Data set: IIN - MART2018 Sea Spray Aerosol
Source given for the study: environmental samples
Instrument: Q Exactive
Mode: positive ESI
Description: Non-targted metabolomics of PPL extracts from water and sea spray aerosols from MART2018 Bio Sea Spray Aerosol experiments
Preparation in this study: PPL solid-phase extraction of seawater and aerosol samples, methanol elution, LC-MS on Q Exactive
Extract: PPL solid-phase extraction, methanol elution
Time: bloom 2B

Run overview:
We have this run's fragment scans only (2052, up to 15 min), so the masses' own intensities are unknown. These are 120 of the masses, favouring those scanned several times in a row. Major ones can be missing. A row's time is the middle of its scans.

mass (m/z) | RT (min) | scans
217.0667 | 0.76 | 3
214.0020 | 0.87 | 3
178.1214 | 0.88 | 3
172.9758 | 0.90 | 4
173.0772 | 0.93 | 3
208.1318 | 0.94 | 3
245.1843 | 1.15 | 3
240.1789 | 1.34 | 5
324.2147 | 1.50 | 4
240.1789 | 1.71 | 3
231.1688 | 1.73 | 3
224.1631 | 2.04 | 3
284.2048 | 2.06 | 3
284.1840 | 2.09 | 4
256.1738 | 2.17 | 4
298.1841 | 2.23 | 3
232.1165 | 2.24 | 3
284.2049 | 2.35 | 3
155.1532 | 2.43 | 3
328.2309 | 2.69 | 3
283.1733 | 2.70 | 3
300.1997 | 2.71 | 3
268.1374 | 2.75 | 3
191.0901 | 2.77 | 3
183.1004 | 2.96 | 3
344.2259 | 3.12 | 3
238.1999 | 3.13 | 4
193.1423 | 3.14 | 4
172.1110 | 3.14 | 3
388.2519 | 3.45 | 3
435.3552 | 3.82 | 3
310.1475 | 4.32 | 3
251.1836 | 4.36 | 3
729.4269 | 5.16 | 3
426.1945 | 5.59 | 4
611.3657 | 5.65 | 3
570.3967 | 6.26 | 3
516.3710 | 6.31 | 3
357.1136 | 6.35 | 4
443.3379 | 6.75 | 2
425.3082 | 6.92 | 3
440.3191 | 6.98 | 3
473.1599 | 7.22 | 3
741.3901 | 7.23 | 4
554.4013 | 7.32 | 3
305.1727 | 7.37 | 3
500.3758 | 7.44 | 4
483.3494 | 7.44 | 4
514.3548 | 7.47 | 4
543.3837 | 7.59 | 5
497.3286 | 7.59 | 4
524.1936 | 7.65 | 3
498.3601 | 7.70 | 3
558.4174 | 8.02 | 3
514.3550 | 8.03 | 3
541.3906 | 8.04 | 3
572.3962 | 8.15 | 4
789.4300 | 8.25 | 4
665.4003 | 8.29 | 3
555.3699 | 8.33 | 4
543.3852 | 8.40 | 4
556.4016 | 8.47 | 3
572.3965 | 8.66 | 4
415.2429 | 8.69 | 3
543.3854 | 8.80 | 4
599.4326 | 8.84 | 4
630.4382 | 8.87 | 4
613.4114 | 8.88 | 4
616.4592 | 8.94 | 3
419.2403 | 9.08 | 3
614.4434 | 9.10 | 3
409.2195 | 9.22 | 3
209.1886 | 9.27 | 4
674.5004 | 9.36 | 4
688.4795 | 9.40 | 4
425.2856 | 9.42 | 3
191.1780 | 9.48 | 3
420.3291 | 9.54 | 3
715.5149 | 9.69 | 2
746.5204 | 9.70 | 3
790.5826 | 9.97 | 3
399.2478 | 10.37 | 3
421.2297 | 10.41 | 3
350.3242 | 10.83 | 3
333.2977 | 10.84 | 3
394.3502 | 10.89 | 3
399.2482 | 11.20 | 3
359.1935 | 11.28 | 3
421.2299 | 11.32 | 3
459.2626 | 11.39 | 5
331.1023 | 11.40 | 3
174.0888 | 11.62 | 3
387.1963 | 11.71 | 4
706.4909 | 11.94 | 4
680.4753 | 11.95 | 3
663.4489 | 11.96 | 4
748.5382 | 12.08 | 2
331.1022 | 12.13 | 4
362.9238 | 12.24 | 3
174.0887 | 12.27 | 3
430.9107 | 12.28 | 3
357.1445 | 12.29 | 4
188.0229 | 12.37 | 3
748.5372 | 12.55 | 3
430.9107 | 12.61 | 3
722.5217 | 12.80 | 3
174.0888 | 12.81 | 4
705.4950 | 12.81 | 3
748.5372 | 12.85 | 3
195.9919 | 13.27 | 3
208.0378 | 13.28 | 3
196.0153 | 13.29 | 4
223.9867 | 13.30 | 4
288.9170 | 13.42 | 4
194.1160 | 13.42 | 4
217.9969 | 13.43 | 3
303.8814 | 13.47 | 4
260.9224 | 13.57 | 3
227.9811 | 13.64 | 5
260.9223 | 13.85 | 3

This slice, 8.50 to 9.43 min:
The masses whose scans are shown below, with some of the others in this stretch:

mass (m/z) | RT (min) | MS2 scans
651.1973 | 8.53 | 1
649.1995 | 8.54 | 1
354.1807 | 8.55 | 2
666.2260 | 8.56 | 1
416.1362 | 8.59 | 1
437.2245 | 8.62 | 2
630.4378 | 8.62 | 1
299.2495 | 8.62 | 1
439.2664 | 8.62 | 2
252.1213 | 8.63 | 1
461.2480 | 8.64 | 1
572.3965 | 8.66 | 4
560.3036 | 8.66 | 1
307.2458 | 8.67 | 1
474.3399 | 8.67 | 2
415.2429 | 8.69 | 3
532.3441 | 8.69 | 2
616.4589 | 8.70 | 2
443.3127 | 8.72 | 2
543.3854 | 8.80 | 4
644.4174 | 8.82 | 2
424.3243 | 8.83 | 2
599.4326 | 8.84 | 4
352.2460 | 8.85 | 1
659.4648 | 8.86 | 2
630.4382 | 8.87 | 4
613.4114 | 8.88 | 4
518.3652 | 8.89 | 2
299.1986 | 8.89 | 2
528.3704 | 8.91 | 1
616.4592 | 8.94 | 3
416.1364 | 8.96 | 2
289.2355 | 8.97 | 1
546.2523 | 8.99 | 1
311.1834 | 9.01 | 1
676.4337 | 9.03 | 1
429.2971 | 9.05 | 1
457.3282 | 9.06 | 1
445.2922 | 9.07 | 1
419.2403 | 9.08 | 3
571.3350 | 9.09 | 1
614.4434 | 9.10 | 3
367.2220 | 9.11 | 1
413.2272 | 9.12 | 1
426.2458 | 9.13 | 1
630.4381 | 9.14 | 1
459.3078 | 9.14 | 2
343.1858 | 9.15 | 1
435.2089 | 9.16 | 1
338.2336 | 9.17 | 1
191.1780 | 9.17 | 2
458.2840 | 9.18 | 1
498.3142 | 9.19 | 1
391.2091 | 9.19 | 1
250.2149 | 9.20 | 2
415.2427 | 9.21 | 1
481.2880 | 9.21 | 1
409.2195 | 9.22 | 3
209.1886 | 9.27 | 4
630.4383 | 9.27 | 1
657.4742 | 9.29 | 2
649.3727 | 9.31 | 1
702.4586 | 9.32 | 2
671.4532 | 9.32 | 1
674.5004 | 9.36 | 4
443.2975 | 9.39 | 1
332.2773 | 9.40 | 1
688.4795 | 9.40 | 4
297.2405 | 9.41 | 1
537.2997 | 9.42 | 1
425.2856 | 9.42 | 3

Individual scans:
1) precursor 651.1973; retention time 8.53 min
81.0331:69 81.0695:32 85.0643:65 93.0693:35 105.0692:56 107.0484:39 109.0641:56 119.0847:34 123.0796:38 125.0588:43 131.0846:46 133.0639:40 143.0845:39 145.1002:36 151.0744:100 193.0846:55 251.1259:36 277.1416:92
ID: By mass alone: 151.0744 C9H11O2+, 145.1002 C11H13+, 143.0845 C11H11+, 131.0846 C10H11+, 125.0588 C7H9O2+, 123.0796 C8H11O+, 119.0847 C9H11+, 109.0641 C7H9O+, 107.0484 C7H7O+, 105.0692 C8H9+, 93.0693 C7H9+, 85.0643 C5H9O+, 81.0695 C6H9+, 81.0331 C5H5O+. Candidate ion formulas, none certain: C41H31O8+, score 0.19.

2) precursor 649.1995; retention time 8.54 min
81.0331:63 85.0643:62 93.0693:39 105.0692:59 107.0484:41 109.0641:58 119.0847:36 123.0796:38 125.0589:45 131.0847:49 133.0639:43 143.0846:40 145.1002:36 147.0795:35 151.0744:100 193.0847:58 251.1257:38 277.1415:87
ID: By mass alone: 151.0744 C9H11O2+, 145.1002 C11H13+, 143.0846 C11H11+, 131.0847 C10H11+, 125.0589 C7H9O2+, 123.0796 C8H11O+, 119.0847 C9H11+, 109.0641 C7H9O+, 107.0484 C7H7O+, 105.0692 C8H9+, 93.0693 C7H9+, 85.0643 C5H9O+, 81.0331 C5H5O+. Candidate ion formulas, none certain: C20H41O23+, score 0.25; C31H38O13P+, score 0.18; C36H34NaO10+, score 0.09.

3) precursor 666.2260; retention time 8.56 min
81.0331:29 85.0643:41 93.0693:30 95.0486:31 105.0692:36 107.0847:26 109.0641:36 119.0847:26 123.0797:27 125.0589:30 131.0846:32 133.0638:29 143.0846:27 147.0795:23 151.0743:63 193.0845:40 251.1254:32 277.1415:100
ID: By mass alone: 151.0743 C9H11O2+, 143.0846 C11H11+, 131.0846 C10H11+, 125.0589 C7H9O2+, 123.0797 C8H11O+, 119.0847 C9H11+, 109.0641 C7H9O+, 107.0847 C8H11+, 105.0692 C8H9+, 95.0486 C6H7O+, 93.0693 C7H9+, 85.0643 C5H9O+, 81.0331 C5H5O+. Candidate ion formulas, none certain: C31H41NO13P+, score 0.15; C20H44NO23+, score 0.10.

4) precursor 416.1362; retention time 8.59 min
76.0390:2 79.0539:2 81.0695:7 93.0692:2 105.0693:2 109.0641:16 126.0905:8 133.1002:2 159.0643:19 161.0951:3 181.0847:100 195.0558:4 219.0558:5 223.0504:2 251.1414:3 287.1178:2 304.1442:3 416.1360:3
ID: By mass alone: 159.0643 C7H11O4+, 126.0905 C7H12NO+, 109.0641 C7H9O+, 81.0695 C6H9+. Candidate ion formulas, none certain: C20H28Cl2NO4+, score 0.12.

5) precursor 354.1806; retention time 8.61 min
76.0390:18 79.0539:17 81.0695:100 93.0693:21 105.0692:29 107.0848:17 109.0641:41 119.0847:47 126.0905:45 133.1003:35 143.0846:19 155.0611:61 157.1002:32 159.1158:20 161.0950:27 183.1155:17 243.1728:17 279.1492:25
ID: Tentative composition C19H29ClNO3+. (p = 0.59).
Peaks:
76.0390: C2H6NO2+
79.0539: C6H7+
81.0695: C6H9+
93.0693: C7H9+
105.0692: C8H9+
107.0848: C8H11+
109.0641: C7H9O+
119.0847: C9H11+
126.0905: C7H12NO+
133.1003: C10H13+
143.0846: C11H11+
155.0611: C9H12Cl+
157.1002: C12H13+
159.1158: C12H15+
161.0950: C11H13O+
183.1155: C14H15+
243.1728: C17H23O+
279.1492: C17H24ClO+ loss of C2H5NO2

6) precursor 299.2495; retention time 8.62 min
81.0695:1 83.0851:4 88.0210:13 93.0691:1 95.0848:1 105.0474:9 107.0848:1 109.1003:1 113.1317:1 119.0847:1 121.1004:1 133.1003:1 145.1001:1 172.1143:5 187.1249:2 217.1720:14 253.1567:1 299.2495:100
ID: Tentative composition C17H35N2S+. (p = 0.65).
Peaks:
81.0695: C6H9+
83.0851: C6H11+
88.0210: C3H6NS+
93.0691: C7H9+
95.0848: C7H11+
105.0474: C3H9N2S+
107.0848: C8H11+
109.1003: C8H13+
113.1317: C8H17+
119.0847: C9H11+
121.1004: C9H13+
133.1003: C10H13+
145.1001: C11H13+
172.1143: C9H18NS+
187.1249: C9H19N2S+
217.1720: C11H25N2S+ loss of C6H10
299.2495: precursor

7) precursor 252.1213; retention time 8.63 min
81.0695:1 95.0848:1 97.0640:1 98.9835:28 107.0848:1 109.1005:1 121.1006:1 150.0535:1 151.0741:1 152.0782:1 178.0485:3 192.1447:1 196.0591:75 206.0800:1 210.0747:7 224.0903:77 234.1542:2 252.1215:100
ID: Likely CCOC(=O)c1cc(C(=O)OCC)c(C)nc1C (C13H17NO4, [M+H]+). (p = 0.72).
Peaks:
178.0485: C9H8NO3+ loss of C4H10O
196.0591: C9H10NO4+ loss of C4H8
210.0747: C10H12NO4+ loss of C3H6
224.0903: C11H14NO4+ loss of C2H4
252.1215: precursor
Chance of each structure for C13H17NO4 [M+H]+:
CCOC(=O)c1cc(C(=O)OCC)c(C)nc1C: 0.72
diethyl 2-ethylpyridine-3,5-dicarboxylate, CCOC(=O)c1cnc(CC)c(C(=O)OCC)c1: 0.08
other: 0.20

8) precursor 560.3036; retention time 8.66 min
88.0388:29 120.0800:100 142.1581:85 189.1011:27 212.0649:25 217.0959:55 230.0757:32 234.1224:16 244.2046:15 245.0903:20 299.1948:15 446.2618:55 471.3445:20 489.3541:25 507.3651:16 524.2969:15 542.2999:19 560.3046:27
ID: By mass alone: 142.1581 C9H20N+, 120.0800 C8H10N+, 88.0388 C3H6NO2+. Commonly read as 120.0800 (phenylalanine immonium), though other structures fit.

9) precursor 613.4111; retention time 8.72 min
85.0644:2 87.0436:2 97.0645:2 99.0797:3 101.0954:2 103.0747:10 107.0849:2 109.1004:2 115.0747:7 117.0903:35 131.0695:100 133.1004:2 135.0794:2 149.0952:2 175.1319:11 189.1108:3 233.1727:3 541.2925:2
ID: Tentative composition C30H61O12+. (p = 0.84).
Peaks:
103.0747: C5H11O2+
115.0747: C6H11O2+
117.0903: C6H13O2+
131.0695: C6H11O3+
175.1319: C9H19O3+

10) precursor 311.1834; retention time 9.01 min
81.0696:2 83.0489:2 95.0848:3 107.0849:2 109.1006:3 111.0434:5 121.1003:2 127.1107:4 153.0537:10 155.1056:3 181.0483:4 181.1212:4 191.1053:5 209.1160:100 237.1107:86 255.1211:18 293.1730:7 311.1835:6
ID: Likely formula C17H26O5 ([M+H]+, ion C17H27O5+). (p = 0.88).
Peaks:
111.0434: C6H7O2+
153.0537: C8H9O3+
181.0483: C9H9O4+
191.1053: C12H15O2+
209.1160: C12H17O3+
237.1107: C13H17O4+ loss of C4H10O
255.1211: C13H19O5+ loss of C4H8
293.1730: C17H25O4+ loss of H2O
311.1835: precursor

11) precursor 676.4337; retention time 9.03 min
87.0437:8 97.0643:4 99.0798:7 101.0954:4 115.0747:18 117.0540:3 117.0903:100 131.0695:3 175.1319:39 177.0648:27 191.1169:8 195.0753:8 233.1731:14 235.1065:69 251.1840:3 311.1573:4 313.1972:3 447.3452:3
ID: By mass alone: 117.0903 C6H13O2+, 115.0747 C6H11O2+, 99.0798 C6H11O+, 87.0437 C4H7O2+.

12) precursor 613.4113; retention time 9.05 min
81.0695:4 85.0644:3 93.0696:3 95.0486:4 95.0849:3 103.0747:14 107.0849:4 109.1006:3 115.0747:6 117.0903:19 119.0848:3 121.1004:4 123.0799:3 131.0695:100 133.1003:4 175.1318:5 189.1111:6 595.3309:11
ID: Likely formula C30H60O12 ([M+H]+, ion C30H61O12+). (p = 0.79).
Peaks:
81.0695: C6H9+
103.0747: C5H11O2+
115.0747: C6H11O2+
117.0903: C6H13O2+
131.0695: C6H11O3+
175.1318: C9H19O3+
189.1111: C9H17O4+
Chance of each structure for C30H60O12 [M+H]+:
CC(O)COC(C)COC(C)COC(C)COC(C)COC(C)COC(C)COC(C)COC(C)COC(C)C(=O)O (in silico): 0.14
CC(O)COC(C)COC(C)COC(C)COC(C)COC(C)COC(C)COC(C)COC(C)COCCC(=O)O: 0.12
other: 0.74

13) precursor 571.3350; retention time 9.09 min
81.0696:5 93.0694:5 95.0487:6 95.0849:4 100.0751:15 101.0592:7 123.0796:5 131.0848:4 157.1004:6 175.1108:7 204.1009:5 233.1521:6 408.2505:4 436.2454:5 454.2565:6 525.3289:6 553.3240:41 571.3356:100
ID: Mass differences fit H2O to 553.3240, CH2O2 to 525.3289. Candidate ion formulas, none certain: C32H47N2O7+, score 0.77. Under C32H47N2O7+: assigned product ions: 553.3240 C32H45N2O6+, 525.3289 C31H45N2O5+, 454.2565 C27H36NO5+, 436.2454 C27H34NO4+, 408.2505 C26H34NO3+, 233.1521 C15H21O2+, 204.1009 C12H14NO2+, 175.1108 C12H15O+, 157.1004 C12H13+, 131.0848 C10H11+, 123.0796 C8H11O+, 101.0592 C5H9O2+, 100.0751 C5H10NO+, 95.0849 C7H11+, 95.0487 C6H7O+, 93.0694 C7H9+, 81.0696 C6H9+.

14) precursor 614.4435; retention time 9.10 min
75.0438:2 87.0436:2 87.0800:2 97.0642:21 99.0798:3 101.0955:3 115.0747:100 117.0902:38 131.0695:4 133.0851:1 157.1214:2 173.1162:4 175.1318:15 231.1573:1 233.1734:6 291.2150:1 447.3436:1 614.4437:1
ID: Likely formula C30H60O11 ([M+NH4]+, ion C30H64NO11+). (p = 0.96). Likely class: Organooxygen compounds.
Peaks:
97.0642: C6H9O+
115.0747: C6H11O2+
117.0902: C6H13O2+
173.1162: C9H17O3+
175.1318: C9H19O3+
233.1734: C12H25O4+
614.4437: precursor
Chance of each structure for C30H60O11 [M+NH4]+:
CC(O)COC(C)COC(C)COC(C)COC(C)COC(C)COC(C)COC(C)COC(C)COCC1CO1 (in silico): 0.14
CC(CO)OCC(C)OCC(C)OCC(C)OCC(C)OCC(C)OCC(C)OCC(C)OCC(C)OCC1CO1 (in silico): 0.03
other: 0.83

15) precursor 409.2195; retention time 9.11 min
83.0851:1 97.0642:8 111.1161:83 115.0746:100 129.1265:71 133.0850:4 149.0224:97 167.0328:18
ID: The ion is C22H33O7+. (p = 0.98).
Peaks:
97.0642: C6H9O+
111.1161: C8H15+
115.0746: C6H11O2+
129.1265: C8H17O+
133.0850: C6H13O3+
149.0224: C8H5O3+
167.0328: C8H7O4+

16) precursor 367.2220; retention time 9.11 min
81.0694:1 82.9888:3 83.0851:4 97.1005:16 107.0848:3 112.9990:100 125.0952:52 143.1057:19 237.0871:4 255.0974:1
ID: Tentative composition C17H36O6P+. (p = 0.85).
Peaks:
83.0851: C6H11+
97.1005: C7H13+
112.9990: CH6O4P+
125.0952: C8H13O+
143.1057: C8H15O2+

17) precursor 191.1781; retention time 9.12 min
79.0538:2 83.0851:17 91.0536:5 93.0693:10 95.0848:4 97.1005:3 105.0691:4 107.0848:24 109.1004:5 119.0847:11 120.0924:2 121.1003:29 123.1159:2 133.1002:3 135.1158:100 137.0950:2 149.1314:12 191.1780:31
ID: The ion is C14H23+. (p = 1.00).
Peaks:
83.0851: C6H11+
91.0536: C7H7+
93.0693: C7H9+ loss of C7H14
95.0848: C7H11+ loss of C7H12
105.0691: C8H9+ loss of C6H14
107.0848: C8H11+ loss of C6H12
109.1004: C8H13+ loss of C6H10
119.0847: C9H11+ loss of C5H12
121.1003: C9H13+ loss of C5H10
135.1158: C10H15+ loss of C4H8
149.1314: C11H17+ loss of C3H6
191.1780: precursor

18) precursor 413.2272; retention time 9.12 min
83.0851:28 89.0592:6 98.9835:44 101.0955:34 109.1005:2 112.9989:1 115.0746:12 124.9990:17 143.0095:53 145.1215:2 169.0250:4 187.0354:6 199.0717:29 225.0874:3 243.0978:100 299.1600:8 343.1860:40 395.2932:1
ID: Likely formula C18H37O8P ([M+H]+, ion C18H38O8P+). (p = 0.88). Likely class: Organic phosphoric acids and derivatives.
Peaks:
83.0851: C6H11+
89.0592: C4H9O2+
98.9835: H4O4P+
101.0955: C6H13O+
115.0746: C6H11O2+
124.9990: C2H6O4P+
143.0095: C2H8O5P+
169.0250: C4H10O5P+
187.0354: C4H12O6P+
199.0717: C6H16O5P+
243.0978: C8H20O6P+
299.1600: C12H28O6P+
343.1860: C14H32O7P+ loss of C4H6O
Chance of each structure for C18H37O8P [M+H]+:
bis(2-butoxyethyl) 2-(4-oxobutoxy)ethyl phosphate, CCCCOCCOP(=O)(OCCOCCCC)OCCOCCCC=O: 0.07
CCCCOCCOP(=O)(OCCOCCCC)OCCOCCC(C)=O (in silico): 0.07
other: 0.86

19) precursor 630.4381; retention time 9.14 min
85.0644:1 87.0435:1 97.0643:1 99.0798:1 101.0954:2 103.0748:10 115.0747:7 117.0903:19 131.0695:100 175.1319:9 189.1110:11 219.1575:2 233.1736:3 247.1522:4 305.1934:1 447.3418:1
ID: Likely formula C30H60O12 ([M+NH4]+, ion C30H64NO12+). (p = 0.96).
Peaks:
103.0748: C5H11O2+
115.0747: C6H11O2+
117.0903: C6H13O2+
131.0695: C6H11O3+
175.1319: C9H19O3+
189.1110: C9H17O4+
247.1522: C12H23O5+
Chance of each structure for C30H60O12 [M+NH4]+:
CC(O)COC(C)COC(C)COC(C)COC(C)COC(C)COC(C)COC(C)COC(C)COC(C)C(=O)O (in silico): 0.09
CC(O)COC(C)COC(C)COC(C)COC(C)COC(C)COC(C)COC(C)COC(C)COCCC(=O)O: 0.06
other: 0.85

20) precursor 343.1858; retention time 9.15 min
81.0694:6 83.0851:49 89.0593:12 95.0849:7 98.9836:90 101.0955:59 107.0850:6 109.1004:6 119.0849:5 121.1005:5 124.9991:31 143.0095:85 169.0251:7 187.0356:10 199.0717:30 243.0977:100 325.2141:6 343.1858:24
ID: [M+H]+ of C14H31O7P; a weak lead is bis(2-butoxyethyl) 2-hydroxyethyl phosphate, CCCCOCCOP(=O)(OCCO)OCCOCCCC or something close to it. (p = 0.52). Likely class: Organic phosphoric acids and derivatives.
Peaks:
81.0694: C6H9+
83.0851: C6H11+
89.0593: C4H9O2+
95.0849: C7H11+
98.9836: H4O4P+
101.0955: C6H13O+
107.0850: C8H11+
109.1004: C8H13+
119.0849: C9H11+
121.1005: C9H13+
124.9991: C2H6O4P+
143.0095: C2H8O5P+
169.0251: C4H10O5P+
187.0356: C4H12O6P+
199.0717: C6H16O5P+
243.0977: C8H20O6P+
343.1858: precursor
Chance of each structure for C14H31O7P [M+H]+:
bis(2-butoxyethyl) 2-hydroxyethyl phosphate, CCCCOCCOP(=O)(OCCO)OCCOCCCC: 0.37
CCCCOCCOCCOP(=O)(O)OCCOCCCC (in silico): 0.05
other: 0.58

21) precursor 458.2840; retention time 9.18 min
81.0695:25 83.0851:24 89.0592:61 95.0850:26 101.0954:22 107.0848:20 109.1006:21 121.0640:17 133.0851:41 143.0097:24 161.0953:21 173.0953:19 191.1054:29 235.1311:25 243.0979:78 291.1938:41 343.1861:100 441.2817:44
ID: By mass alone: 133.0851 C6H13O3+, 121.0640 C8H9O+, 109.1006 C8H13+, 107.0848 C8H11+, 101.0954 C6H13O+, 95.0850 C7H11+, 89.0592 C4H9O2+, 83.0851 C6H11+, 81.0695 C6H9+. Commonly read as 133.0851 (polyethylene glycol unit), 89.0592 (polyethylene glycol unit), though other structures fit. Candidate ion formulas, none certain: C20H45NO8P+, score 0.41.

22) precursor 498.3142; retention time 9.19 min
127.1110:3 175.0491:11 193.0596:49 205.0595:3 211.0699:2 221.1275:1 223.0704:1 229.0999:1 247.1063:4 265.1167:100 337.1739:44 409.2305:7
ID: Tentative composition C25H44N3O7+. (p = 0.53).
Peaks:
175.0491: C9H7N2O2+
193.0596: C9H9N2O3+
247.1063: C13H15N2O3+
265.1167: C13H17N2O4+
337.1739: C17H25N2O5+
409.2305: C21H33N2O6+ loss of C4H11NO

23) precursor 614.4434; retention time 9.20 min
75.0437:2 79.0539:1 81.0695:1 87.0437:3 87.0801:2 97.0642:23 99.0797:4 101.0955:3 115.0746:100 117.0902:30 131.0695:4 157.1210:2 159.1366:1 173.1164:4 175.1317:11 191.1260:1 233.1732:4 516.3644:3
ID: Likely formula C30H60O11 ([M+NH4]+, ion C30H64NO11+). (p = 0.96).
Peaks:
97.0642: C6H9O+
99.0797: C6H11O+
115.0746: C6H11O2+
117.0902: C6H13O2+
173.1164: C9H17O3+
175.1317: C9H19O3+
233.1732: C12H25O4+
Chance of each structure for C30H60O11 [M+NH4]+:
CC(O)COC(C)COC(C)COC(C)COC(C)COC(C)COC(C)COC(C)COC(C)COCC1CO1 (in silico): 0.14
CC(CO)OCC(C)OCC(C)OCC(C)OCC(C)OCC(C)OCC(C)OCC(C)OCC(C)OCC1CO1 (in silico): 0.03
other: 0.83

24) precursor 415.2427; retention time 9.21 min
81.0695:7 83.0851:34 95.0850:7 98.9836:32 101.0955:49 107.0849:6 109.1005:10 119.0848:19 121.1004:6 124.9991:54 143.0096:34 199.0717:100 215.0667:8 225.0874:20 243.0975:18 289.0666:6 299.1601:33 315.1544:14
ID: Likely bis(2-butoxyethyl) 2-(3-hydroxybutoxy)ethyl phosphate, CCCCOCCOP(=O)(OCCOCCCC)OCCOCCC(C)O or a close isomer (C18H39O8P, [M+H]+). (p = 0.80). Likely class: Organic phosphoric acids and derivatives.
Peaks:
81.0695: C6H9+
83.0851: C6H11+
95.0850: C7H11+
98.9836: H4O4P+
101.0955: C6H13O+
107.0849: C8H11+
109.1005: C8H13+
119.0848: C9H11+
121.1004: C9H13+
124.9991: C2H6O4P+
143.0096: C2H8O5P+
199.0717: C6H16O5P+
215.0667: C6H16O6P+
225.0874: C8H18O5P+
243.0975: C8H20O6P+
299.1601: C12H28O6P+
315.1544: C12H28O7P+

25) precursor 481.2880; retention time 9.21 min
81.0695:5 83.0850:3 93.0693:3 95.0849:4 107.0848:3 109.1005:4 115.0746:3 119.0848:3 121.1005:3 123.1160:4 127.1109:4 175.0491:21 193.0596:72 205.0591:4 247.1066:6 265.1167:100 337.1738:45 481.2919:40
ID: Tentative composition C28H42NaO5+. This ion alone may not settle the call. Some main peaks are unassigned, so the spectrum may be mixed.

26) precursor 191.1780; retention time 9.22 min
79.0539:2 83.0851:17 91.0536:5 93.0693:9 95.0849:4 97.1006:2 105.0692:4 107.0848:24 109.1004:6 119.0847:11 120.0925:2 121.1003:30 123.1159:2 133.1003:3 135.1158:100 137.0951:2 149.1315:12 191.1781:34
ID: The ion is C14H23+. (p = 1.00).
Peaks:
83.0851: C6H11+
91.0536: C7H7+
93.0693: C7H9+ loss of C7H14
95.0849: C7H11+ loss of C7H12
105.0692: C8H9+ loss of C6H14
107.0848: C8H11+ loss of C6H12
109.1004: C8H13+ loss of C6H10
119.0847: C9H11+ loss of C5H12
121.1003: C9H13+ loss of C5H10
135.1158: C10H15+ loss of C4H8
149.1315: C11H17+ loss of C3H6
191.1781: precursor

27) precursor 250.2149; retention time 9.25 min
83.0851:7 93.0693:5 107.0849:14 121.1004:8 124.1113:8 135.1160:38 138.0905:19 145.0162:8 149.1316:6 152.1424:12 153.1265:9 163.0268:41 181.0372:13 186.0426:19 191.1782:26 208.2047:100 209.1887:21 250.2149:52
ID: The ion is C16H28NO+. This ion alone may not settle the call. (p = 0.98).
Peaks:
83.0851: C6H11+
93.0693: C7H9+
107.0849: C8H11+
121.1004: C9H13+
124.1113: C8H14N+
135.1160: C10H15+
138.0905: C8H12NO+
149.1316: C11H17+
152.1424: C10H18N+ loss of C6H10O
153.1265: C10H17O+ loss of C6H11N
191.1782: C14H23+ loss of C2H5NO
208.2047: C14H26N+ loss of C2H2O
209.1887: C14H25O+ loss of C2H3N
250.2149: precursor

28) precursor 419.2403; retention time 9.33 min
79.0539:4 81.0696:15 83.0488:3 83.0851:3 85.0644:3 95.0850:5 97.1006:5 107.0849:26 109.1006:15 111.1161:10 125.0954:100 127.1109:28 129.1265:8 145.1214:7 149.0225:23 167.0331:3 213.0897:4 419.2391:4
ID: Tentative composition C24H35O6+. (p = 0.85).
Peaks:
81.0696: C6H9+
95.0850: C7H11+
97.1006: C7H13+
107.0849: C8H11+
109.1006: C8H13+
111.1161: C8H15+
125.0954: C8H13O+
127.1109: C8H15O+
129.1265: C8H17O+
145.1214: C8H17O2+
149.0225: C8H5O3+
419.2391: precursor

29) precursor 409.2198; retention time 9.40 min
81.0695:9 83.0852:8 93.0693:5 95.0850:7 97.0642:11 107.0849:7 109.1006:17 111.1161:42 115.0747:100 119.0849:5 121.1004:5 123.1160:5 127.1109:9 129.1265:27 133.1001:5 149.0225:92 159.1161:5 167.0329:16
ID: Likely formula C22H32O7 ([M+H]+, ion C22H33O7+). (p = 0.94).
Peaks:
81.0695: C6H9+
83.0852: C6H11+
93.0693: C7H9+
95.0850: C7H11+
97.0642: C6H9O+
107.0849: C8H11+
109.1006: C8H13+
111.1161: C8H15+
115.0747: C6H11O2+
119.0849: C9H11+
121.1004: C9H13+
123.1160: C9H15+
127.1109: C8H15O+
129.1265: C8H17O+
133.1001: C10H13+
149.0225: C8H5O3+
159.1161: C12H15+
167.0329: C8H7O4+

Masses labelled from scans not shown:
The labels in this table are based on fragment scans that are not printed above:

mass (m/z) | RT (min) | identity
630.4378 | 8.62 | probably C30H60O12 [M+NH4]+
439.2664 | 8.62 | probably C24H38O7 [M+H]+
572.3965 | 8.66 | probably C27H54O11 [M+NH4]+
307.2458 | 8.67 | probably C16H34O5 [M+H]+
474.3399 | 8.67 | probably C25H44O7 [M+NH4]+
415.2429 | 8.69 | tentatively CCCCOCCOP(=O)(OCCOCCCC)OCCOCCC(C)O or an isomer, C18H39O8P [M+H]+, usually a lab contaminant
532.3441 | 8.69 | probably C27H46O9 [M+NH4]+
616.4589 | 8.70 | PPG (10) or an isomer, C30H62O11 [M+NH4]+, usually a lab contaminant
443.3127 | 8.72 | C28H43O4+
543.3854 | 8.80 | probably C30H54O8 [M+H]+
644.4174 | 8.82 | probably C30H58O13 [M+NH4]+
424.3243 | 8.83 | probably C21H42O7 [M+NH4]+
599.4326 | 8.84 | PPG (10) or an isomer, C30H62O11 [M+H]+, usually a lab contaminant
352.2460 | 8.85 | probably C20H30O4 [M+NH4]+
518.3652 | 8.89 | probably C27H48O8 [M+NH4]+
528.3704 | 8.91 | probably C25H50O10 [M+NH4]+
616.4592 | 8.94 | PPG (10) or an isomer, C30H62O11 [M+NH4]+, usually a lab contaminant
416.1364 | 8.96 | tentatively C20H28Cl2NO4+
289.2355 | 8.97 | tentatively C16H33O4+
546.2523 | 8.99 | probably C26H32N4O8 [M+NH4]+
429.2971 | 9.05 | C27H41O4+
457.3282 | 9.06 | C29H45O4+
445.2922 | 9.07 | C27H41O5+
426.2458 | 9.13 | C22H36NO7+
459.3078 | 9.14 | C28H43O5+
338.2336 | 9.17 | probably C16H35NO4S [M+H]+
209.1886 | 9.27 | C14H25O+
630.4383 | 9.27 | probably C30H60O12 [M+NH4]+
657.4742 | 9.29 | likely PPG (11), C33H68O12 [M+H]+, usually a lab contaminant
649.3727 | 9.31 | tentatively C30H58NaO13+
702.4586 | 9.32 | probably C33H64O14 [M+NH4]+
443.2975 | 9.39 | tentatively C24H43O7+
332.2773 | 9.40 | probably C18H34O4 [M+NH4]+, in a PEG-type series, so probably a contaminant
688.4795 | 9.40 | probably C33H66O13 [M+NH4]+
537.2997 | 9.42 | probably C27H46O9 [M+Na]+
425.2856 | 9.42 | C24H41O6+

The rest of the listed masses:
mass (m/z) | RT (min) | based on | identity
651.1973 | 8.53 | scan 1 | unlabelled
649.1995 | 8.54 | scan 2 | unlabelled
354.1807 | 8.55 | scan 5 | tentatively C19H29ClNO3+
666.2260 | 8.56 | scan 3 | unlabelled
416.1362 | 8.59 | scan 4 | unlabelled
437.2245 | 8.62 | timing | probably [M+Na]+ of the molecule that gives 415.2429 (tentatively CCCCOCCOP(=O)(OCCOCCCC)OCCOCCC(C)O or an isomer), usually a lab contaminant
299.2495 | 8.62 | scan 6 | tentatively C17H35N2S+
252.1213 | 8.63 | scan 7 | likely CCOC(=O)c1cc(C(=O)OCC)c(C)nc1C, C13H17NO4 [M+H]+
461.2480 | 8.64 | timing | probably [M+Na]+ of the molecule that gives 439.2664 (C24H38O7)
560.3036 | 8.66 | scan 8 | unlabelled
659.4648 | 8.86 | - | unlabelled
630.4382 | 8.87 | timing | probably [M+NH4]+ of the molecule that gives 613.4114 (C30H60O12)
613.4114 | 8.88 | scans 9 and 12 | probably C30H60O12 [M+H]+
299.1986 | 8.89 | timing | probably [M+H-2H2O]+ of the molecule that gives 352.2460 (C20H30O4)
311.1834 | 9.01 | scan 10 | probably C17H26O5 [M+H]+
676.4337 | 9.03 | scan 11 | unlabelled
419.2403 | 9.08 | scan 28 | tentatively C24H35O6+
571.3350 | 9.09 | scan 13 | unlabelled
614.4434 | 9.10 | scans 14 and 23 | probably C30H60O11 [M+NH4]+
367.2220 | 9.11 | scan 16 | tentatively C17H36O6P+
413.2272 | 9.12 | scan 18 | probably C18H37O8P [M+H]+
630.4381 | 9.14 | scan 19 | probably C30H60O12 [M+NH4]+
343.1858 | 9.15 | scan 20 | tentatively bis(2-butoxyethyl) 2-hydroxyethyl phosphate or an isomer, C14H31O7P [M+H]+, usually a lab contaminant
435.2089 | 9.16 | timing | probably [M+Na]+ of the molecule that gives 413.2272 (C18H37O8P)
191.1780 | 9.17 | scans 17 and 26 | C14H23+
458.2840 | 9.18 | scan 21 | unlabelled
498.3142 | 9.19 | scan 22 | tentatively C25H44N3O7+
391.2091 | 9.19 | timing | probably [M+H-H2O]+ of the molecule that gives 409.2195 (C22H32O7)
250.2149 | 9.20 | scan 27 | probably C16H28NO+
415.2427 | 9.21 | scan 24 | likely bis(2-butoxyethyl) 2-(3-hydroxybutoxy)ethyl phosphate or an isomer, C18H39O8P [M+H]+, usually a lab contaminant
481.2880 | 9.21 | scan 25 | tentatively C28H42NaO5+ (the spectrum may be mixed)
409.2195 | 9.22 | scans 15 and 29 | probably C22H32O7 [M+H]+
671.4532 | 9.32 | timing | probably [M+H]+ of the molecule that gives 688.4795 (C33H66O13)
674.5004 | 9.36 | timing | probably [M+NH4]+ of the molecule that gives 657.4742 (likely PPG (11)), usually a lab contaminant
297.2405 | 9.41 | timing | probably [M+H-H2O]+ of the molecule that gives 332.2773 (C18H34O4), in a PEG-type series, so probably a contaminant

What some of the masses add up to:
- At 8.62 min, 2 masses probably come from one molecule, C24H38O7: 439.2664 [M+H]+ and 461.2480 [M+Na]+.
- At 8.69 min, 2 masses probably come from one molecule, tentatively CCCCOCCOP(=O)(OCCOCCCC)OCCOCCC(C)O or an isomer (C18H39O8P), usually a lab contaminant: 415.2429 [M+H]+ and 437.2245 [M+Na]+.
- At 8.85 min, 2 masses probably come from one molecule, C20H30O4: 352.2460 [M+NH4]+ and 299.1986 [M+H-2H2O]+.
- At 8.88 min, 2 masses probably come from one molecule, C30H60O12: 613.4114 [M+H]+ and 630.4382 [M+NH4]+.
- At 9.12 min, 2 masses probably come from one molecule, C18H37O8P: 413.2272 [M+H]+ and 435.2089 [M+Na]+.
- At 9.22 min, 2 masses probably come from one molecule, C22H32O7: 409.2195 [M+H]+ and 391.2091 [M+H-H2O]+.
- At 9.29 min, 2 masses probably come from one molecule, likely PPG (11) (C33H68O12), usually a lab contaminant: 657.4742 [M+H]+ and 674.5004 [M+NH4]+.
- At 9.40 min, 2 masses probably come from one molecule, C18H34O4, in a PEG-type series, so probably a contaminant: 332.2773 [M+NH4]+ and 297.2405 [M+H-H2O]+.
- At 9.40 min, 2 masses probably come from one molecule, C33H66O13: 688.4795 [M+NH4]+ and 671.4532 [M+H]+.